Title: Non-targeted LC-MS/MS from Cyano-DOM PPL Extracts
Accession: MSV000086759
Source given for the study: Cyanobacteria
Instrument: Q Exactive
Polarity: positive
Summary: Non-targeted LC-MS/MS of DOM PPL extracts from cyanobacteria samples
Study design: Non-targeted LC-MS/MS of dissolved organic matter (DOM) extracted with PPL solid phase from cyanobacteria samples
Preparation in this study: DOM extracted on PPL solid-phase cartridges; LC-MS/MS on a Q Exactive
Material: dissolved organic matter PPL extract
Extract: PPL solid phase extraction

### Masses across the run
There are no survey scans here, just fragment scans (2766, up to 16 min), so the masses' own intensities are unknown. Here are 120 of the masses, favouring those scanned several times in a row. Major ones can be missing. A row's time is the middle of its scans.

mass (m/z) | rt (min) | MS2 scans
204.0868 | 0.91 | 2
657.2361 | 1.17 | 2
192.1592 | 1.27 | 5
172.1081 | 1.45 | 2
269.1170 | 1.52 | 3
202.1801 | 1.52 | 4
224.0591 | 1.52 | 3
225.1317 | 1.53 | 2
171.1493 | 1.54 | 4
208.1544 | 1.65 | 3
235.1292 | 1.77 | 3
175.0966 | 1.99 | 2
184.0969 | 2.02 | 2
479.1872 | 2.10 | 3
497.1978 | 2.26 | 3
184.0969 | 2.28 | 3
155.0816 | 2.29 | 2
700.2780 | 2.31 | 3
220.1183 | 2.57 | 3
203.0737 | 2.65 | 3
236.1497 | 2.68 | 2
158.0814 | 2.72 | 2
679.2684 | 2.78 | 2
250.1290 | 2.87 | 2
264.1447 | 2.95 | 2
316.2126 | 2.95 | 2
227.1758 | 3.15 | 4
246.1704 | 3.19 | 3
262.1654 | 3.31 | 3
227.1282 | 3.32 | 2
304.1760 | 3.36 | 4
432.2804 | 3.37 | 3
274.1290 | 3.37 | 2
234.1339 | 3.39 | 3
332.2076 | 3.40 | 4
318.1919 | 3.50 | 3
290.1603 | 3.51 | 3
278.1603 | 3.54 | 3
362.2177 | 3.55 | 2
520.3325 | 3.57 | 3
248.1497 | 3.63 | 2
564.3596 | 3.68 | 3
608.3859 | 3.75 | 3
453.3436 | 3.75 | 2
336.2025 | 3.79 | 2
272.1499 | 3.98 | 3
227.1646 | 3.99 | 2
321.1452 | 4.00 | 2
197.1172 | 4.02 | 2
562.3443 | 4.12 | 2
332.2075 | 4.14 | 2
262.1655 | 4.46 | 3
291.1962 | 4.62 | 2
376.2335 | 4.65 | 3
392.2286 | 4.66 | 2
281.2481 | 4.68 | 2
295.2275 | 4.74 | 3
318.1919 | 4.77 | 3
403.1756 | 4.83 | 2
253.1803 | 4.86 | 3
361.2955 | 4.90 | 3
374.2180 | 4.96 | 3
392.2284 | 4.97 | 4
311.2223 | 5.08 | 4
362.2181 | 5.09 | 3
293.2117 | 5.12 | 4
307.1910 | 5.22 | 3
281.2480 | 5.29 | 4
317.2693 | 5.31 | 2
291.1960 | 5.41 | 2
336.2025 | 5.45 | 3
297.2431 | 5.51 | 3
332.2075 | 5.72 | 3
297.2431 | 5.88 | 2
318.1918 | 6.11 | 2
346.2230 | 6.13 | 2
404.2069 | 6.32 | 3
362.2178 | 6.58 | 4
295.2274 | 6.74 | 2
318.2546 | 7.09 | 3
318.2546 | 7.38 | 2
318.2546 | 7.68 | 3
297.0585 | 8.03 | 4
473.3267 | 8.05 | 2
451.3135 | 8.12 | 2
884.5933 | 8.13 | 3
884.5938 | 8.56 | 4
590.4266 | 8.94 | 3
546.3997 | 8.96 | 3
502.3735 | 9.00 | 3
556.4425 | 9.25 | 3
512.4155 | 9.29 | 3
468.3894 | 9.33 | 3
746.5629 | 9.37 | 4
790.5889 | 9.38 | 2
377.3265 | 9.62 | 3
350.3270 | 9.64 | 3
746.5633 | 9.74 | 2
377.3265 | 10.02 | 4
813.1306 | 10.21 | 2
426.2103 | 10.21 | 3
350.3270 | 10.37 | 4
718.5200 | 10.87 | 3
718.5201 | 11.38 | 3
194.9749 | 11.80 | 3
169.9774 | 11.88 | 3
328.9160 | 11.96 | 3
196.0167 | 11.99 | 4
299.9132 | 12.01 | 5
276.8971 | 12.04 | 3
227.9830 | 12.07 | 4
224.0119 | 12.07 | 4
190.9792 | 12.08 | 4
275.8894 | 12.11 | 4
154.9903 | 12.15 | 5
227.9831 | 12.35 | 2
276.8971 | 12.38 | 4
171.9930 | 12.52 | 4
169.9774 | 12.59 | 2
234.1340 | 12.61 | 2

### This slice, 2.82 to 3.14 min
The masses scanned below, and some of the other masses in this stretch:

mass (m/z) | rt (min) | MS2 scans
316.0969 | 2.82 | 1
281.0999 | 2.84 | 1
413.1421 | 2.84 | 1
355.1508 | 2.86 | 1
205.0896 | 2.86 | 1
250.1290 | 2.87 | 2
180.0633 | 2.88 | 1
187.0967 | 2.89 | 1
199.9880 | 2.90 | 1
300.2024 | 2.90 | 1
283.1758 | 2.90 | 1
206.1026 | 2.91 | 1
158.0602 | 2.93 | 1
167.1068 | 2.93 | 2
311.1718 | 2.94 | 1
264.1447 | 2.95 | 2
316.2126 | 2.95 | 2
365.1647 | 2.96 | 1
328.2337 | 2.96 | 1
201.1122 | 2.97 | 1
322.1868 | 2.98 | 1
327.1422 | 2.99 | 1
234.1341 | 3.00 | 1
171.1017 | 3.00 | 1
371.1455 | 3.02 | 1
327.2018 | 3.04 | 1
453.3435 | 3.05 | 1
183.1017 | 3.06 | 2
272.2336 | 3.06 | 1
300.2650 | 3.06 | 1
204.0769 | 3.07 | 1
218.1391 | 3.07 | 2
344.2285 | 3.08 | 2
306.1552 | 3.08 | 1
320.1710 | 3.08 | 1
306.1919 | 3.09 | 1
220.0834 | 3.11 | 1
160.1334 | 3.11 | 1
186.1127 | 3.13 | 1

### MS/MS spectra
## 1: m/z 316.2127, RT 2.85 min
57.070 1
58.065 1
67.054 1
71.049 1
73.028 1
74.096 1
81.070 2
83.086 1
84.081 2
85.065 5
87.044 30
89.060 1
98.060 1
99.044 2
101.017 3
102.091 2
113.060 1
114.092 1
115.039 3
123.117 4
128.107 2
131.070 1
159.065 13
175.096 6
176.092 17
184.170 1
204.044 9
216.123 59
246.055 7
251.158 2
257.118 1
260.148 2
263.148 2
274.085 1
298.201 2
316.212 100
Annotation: [M+H]+ of C16H29NO5; best candidate, uncertain: COC(=O)CCC(=O)OCCN1C(C)(C)CC(O)CC1(C)C.
Peak formulas, by exact mass:
316.212: C16H30NO5+ (precursor)
216.123: C10H18NO4+
176.092: C7H14NO4+
175.096: C8H15O4+
159.065: C7H11O4+
123.117: C9H15+
115.039: C5H7O3+
99.044: C5H7O2+
87.044: C4H7O2+
85.065: C5H9O+
Structure candidates for C16H29NO5 [M+H]+, most likely first:
COC(=O)CCC(=O)OCCN1C(C)(C)CC(O)CC1(C)C: 0.61
C=C(CC(=O)OC)OOCCN1C(C)(C)CC(O)CC1(C)C: 0.06
COC(=O)CCC(=O)OCCN1C(C)(C)CCC(O)C1(C)C: 0.03
other: 0.30

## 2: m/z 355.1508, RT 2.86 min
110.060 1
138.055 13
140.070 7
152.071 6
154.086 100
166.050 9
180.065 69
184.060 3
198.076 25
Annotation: Likely formula C16H22N2O7 ([M+H]+, ion C16H23N2O7+). A better scan would help confirm this.
Peak formulas, by exact mass:
198.076: C9H12NO4+
180.065: C9H10NO3+
166.050: C8H8NO3+
154.086: C8H12NO2+
152.071: C8H10NO2+
140.070: C7H10NO2+
138.055: C7H8NO2+

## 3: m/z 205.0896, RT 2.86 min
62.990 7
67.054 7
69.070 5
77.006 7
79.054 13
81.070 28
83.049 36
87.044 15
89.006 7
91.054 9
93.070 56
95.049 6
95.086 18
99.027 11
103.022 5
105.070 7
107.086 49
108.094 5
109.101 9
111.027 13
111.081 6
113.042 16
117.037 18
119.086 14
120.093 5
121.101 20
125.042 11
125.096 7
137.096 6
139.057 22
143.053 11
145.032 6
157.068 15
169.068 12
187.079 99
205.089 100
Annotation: Ion formula C9H17O3S+; adduct and structure open.
Peak formulas, by exact mass:
205.089: C9H17O3S+ (precursor)
187.079: C9H15O2S+
169.068: C9H13OS+
157.068: C8H13OS+
145.032: C6H9O2S+
143.053: C7H11OS+
139.057: C8H11S+
137.096: C9H13O+
125.096: C8H13O+
125.042: C7H9S+
121.101: C9H13+
119.086: C9H11+
117.037: C5H9OS+
113.042: C6H9S+
111.081: C7H11O+
111.027: C6H7S+
109.101: C8H13+
107.086: C8H11+
105.070: C8H9+
103.022: C4H7OS+
99.027: C5H7S+
95.086: C7H11+
95.049: C6H7O+
93.070: C7H9+
91.054: C7H7+
89.006: C3H5OS+
87.044: C4H7O2+
83.049: C5H7O+
81.070: C6H9+
79.054: C6H7+
77.006: C2H5OS+
69.070: C5H9+
67.054: C5H7+
62.990: CH3OS+

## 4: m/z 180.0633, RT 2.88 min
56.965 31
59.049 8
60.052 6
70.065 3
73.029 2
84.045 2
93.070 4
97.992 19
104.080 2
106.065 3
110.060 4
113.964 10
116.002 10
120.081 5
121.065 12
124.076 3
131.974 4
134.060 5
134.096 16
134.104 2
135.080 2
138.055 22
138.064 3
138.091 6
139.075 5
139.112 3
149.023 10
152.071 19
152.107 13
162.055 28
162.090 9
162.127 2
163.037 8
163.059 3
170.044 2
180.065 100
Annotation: Precursor loses NH3 to 163.037. Low-mass fragments fit 84.045 C4H6NO+, 73.029 C3H5O2+, 70.065 C4H8N+, 59.049 C3H7O+.

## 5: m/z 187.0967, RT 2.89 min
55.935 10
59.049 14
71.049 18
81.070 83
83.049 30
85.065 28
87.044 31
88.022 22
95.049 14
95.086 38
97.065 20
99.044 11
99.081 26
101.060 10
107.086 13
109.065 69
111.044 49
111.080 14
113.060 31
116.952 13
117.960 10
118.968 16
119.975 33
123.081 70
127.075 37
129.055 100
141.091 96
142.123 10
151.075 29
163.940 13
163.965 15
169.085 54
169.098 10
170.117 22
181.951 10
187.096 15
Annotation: Ion formula C9H15O4+; adduct and structure open.
Peak formulas, by exact mass:
187.096: C9H15O4+ (precursor)
169.085: C9H13O3+
151.075: C9H11O2+
141.091: C8H13O2+
129.055: C6H9O3+
127.075: C7H11O2+
123.081: C8H11O+
113.060: C6H9O2+
111.080: C7H11O+
111.044: C6H7O2+
109.065: C7H9O+
107.086: C8H11+
101.060: C5H9O2+
99.081: C6H11O+
99.044: C5H7O2+
97.065: C6H9O+
95.086: C7H11+
95.049: C6H7O+
87.044: C4H7O2+
85.065: C5H9O+
83.049: C5H7O+
81.070: C6H9+
71.049: C4H7O+
59.049: C3H7O+

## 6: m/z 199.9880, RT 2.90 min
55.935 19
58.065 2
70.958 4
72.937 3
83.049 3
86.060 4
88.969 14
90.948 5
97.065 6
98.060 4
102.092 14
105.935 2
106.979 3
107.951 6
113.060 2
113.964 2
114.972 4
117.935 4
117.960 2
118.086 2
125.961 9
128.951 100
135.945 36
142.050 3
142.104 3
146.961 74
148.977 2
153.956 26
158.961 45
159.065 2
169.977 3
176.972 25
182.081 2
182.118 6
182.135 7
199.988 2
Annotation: Reads as inorganic or metal-containing ion.

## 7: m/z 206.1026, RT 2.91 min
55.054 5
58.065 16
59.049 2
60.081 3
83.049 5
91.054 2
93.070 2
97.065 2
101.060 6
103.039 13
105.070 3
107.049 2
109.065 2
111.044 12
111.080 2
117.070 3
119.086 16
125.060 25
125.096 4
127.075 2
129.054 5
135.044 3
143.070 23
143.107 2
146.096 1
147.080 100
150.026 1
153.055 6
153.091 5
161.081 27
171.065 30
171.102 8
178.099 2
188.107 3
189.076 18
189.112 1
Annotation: Likely formula C8H12O5 ([M+NH4]+, ion C8H16NO5+).
Peak formulas, by exact mass:
189.076: C8H13O5+
171.065: C8H11O4+
161.081: C7H13O4+
153.055: C8H9O3+
143.070: C7H11O3+
129.054: C6H9O3+
125.060: C7H9O2+
111.044: C6H7O2+
103.039: C4H7O3+
101.060: C5H9O2+
83.049: C5H7O+
55.054: C4H7+

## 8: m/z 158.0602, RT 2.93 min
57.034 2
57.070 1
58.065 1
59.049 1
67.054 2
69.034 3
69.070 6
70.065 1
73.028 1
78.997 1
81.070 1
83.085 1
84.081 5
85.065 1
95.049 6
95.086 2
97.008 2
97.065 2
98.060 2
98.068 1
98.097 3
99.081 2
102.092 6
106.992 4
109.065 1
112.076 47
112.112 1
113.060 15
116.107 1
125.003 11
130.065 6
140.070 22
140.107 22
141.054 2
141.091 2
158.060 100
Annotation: Best ion formula, uncertain: C10H8NO+. This ion alone may not settle the call.

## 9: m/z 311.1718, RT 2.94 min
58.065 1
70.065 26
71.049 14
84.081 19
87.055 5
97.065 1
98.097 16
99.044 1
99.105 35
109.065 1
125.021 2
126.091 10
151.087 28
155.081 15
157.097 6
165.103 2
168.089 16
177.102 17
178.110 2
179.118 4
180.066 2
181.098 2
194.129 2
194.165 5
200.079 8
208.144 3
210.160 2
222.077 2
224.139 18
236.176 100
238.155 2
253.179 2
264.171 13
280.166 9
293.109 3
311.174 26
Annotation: Candidate ion formulas, none certain: C14H23N4O4+, score 0.29. Low-mass fragments fit 98.097 C6H12N+, 84.081 C5H10N+, 70.065 C4H8N+. Often a marker: 84.081 (lysine or pipecolate immonium), 70.065 (proline immonium); isomers are possible.

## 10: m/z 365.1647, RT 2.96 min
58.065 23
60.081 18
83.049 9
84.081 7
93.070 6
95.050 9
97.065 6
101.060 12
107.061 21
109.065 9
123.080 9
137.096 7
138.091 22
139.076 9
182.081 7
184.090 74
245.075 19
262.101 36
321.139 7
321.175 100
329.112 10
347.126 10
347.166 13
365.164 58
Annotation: Precursor loses CO2 to 321.175. Low-mass fragments fit 109.065 C7H9O+, 101.060 C5H9O2+, 95.050 C6H7O+, 93.070 C7H9+, 84.081 C5H10N+, 60.081 C3H10N+, 58.065 C3H8N+.

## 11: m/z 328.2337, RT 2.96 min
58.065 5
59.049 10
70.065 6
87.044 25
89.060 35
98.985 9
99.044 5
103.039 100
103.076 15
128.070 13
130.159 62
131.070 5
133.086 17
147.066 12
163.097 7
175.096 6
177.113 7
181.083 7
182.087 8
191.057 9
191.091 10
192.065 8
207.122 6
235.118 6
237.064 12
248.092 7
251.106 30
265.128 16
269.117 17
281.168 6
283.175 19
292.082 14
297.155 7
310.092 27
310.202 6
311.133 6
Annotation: Best ion formula, uncertain: C14H34NO7+. A better scan would help confirm this.
Peak formulas, by exact mass:
283.175: C12H27O7+
177.113: C8H17O4+
175.096: C8H15O4+
163.097: C7H15O4+
147.066: C6H11O4+
133.086: C6H13O3+
131.070: C6H11O3+
103.076: C5H11O2+
103.039: C4H7O3+
99.044: C5H7O2+
89.060: C4H9O2+
87.044: C4H7O2+
59.049: C3H7O+

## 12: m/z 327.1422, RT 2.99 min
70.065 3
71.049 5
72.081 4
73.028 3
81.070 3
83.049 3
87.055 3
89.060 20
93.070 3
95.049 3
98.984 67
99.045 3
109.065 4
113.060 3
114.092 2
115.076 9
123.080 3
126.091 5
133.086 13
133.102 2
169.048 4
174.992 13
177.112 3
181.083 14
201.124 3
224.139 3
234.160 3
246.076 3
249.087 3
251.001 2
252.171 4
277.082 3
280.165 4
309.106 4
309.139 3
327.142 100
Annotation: Likely formula C14H24O7 ([M+Na]+, ion C14H24NaO7+).
Peak formulas, by exact mass:
327.142: C14H24NaO7+ (precursor)
181.083: C8H14NaO3+
177.112: C8H17O4+
169.048: C6H10NaO4+
133.086: C6H13O3+
123.080: C8H11O+
115.076: C6H11O2+
113.060: C6H9O2+
109.065: C7H9O+
99.045: C5H7O2+
95.049: C6H7O+
93.070: C7H9+
89.060: C4H9O2+
83.049: C5H7O+
73.028: C3H5O2+
71.049: C4H7O+

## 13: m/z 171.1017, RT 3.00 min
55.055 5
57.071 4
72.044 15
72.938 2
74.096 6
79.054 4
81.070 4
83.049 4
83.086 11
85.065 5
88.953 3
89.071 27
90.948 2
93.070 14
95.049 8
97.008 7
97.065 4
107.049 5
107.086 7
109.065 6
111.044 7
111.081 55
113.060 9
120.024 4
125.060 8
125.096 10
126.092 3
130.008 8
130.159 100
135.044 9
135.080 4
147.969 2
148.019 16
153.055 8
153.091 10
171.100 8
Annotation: Likely formula C9H14O3 ([M+H]+, ion C9H15O3+). Much of the strong signal is not assigned to this ion.

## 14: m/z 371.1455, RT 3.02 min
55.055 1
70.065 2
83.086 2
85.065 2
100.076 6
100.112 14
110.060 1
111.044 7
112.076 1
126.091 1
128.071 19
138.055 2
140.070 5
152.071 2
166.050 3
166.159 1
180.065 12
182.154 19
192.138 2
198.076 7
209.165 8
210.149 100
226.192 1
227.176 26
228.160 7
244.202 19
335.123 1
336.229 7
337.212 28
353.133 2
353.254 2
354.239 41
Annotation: Best ion formula, uncertain: C16H23N2O8+. A better scan would help confirm this.
Peak formulas, by exact mass:
210.149: C12H20NO2+
209.165: C12H21N2O+
198.076: C9H12NO4+
182.154: C11H20NO+
180.065: C9H10NO3+
140.070: C7H10NO2+
128.071: C6H10NO2+
111.044: C6H7O2+
100.112: C6H14N+
100.076: C5H10NO+

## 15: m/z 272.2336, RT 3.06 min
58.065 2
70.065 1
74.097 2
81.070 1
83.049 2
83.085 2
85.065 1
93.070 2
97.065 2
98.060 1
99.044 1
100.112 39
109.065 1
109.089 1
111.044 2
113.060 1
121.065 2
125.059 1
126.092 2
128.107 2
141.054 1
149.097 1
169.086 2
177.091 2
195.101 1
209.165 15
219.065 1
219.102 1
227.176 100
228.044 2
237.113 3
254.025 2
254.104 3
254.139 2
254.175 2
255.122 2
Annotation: Candidate ion formulas, none certain: C14H30N3O2+, score 0.23. Precursor loses C2H7N to 227.176. Low-mass fragments fit 100.112 C6H14N+.

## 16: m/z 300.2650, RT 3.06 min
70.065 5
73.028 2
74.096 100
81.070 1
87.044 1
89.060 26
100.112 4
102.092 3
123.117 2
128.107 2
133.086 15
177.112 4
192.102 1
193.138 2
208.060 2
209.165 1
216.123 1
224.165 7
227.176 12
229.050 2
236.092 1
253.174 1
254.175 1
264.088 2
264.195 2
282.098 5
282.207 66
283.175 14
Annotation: Low-mass fragments fit 89.060 C4H9O2+, 74.096 C4H12N+, 70.065 C4H8N+. Often a marker: 89.060 (polyethylene glycol unit); isomers are possible.

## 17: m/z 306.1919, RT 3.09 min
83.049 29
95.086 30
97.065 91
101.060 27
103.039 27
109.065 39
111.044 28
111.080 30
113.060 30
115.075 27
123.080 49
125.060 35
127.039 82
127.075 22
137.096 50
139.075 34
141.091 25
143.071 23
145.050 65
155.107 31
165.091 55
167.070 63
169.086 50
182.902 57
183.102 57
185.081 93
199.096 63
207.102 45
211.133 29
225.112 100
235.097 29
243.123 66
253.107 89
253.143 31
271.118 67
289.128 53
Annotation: Candidate ion formulas, none certain: C14H28NO6+, score 0.10. Low-mass fragments fit 155.107 C9H15O2+, 103.039 C4H7O3+, 101.060 C5H9O2+, 97.065 C6H9O+, 95.086 C7H11+, 83.049 C5H7O+.

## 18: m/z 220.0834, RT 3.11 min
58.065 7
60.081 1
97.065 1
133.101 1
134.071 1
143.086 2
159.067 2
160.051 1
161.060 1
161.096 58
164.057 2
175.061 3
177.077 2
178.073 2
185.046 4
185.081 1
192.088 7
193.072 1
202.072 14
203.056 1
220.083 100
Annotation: Ion formula C9H10N5O2+; adduct and structure open.

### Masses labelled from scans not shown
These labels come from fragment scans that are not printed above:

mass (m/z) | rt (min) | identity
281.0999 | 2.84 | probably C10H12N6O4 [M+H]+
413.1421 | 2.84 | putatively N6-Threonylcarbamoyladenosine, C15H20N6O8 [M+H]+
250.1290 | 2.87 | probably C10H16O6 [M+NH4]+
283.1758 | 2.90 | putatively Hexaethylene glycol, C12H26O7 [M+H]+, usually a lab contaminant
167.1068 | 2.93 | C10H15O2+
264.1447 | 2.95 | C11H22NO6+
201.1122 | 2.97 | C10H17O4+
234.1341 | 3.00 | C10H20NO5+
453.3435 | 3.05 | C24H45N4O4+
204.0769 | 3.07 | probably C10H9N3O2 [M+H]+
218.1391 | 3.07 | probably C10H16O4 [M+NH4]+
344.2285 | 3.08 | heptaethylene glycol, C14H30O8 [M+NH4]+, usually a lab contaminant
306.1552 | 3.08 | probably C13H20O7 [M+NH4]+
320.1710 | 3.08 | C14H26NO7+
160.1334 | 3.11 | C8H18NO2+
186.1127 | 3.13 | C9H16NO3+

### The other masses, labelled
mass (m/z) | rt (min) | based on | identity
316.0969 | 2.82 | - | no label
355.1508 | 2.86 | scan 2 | probably C16H22N2O7 [M+H]+
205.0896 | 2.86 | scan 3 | C9H17O3S+
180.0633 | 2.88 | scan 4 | no label
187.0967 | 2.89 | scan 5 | C9H15O4+
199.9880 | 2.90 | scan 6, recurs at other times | probably an inorganic or metal-containing ion (perhaps background, or a peak's tail)
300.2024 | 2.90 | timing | probably [M+NH4]+ of the molecule that gives 283.1758 (putatively Hexaethylene glycol), usually a lab contaminant
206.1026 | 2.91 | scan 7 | probably C8H12O5 [M+NH4]+
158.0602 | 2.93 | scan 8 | tentatively C10H8NO+
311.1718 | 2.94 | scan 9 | no label
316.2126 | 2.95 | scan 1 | tentatively COC(=O)CCC(=O)OCCN1C(C)(C)CC(O)CC1(C)C, C16H29NO5 [M+H]+, usually a lab contaminant
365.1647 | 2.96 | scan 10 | no label
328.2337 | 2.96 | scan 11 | tentatively C14H34NO7+
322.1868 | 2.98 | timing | probably [M+NH4]+ of the molecule that gives 327.1422 (C14H24O7)
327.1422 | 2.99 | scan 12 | probably C14H24O7 [M+Na]+
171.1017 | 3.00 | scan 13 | probably C9H14O3 [M+H]+ (the spectrum may be mixed)
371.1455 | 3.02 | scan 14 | tentatively C16H23N2O8+
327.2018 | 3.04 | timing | probably [M+H]+ of the molecule that gives 344.2285 (heptaethylene glycol), usually a lab contaminant
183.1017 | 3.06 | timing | probably [M+H-H2O]+ of the molecule that gives 218.1391 (C10H16O4)
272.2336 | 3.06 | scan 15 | no label
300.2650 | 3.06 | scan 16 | no label
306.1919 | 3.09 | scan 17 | no label
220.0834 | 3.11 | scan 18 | probably C9H10N5O2+

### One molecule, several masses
- At 2.90 min, 2 masses probably come from one molecule, putatively Hexaethylene glycol (C12H26O7), usually a lab contaminant: 283.1758 [M+H]+ and 300.2024 [M+NH4]+.
- At 2.99 min, 2 masses probably come from one molecule, C14H24O7: 327.1422 [M+Na]+ and 322.1868 [M+NH4]+.
- At 3.07 min, 2 masses probably come from one molecule, C10H16O4: 218.1391 [M+NH4]+ and 183.1017 [M+H-H2O]+.
- At 3.08 min, 2 masses probably come from one molecule, heptaethylene glycol (C14H30O8), usually a lab contaminant: 344.2285 [M+NH4]+ and 327.2018 [M+H]+.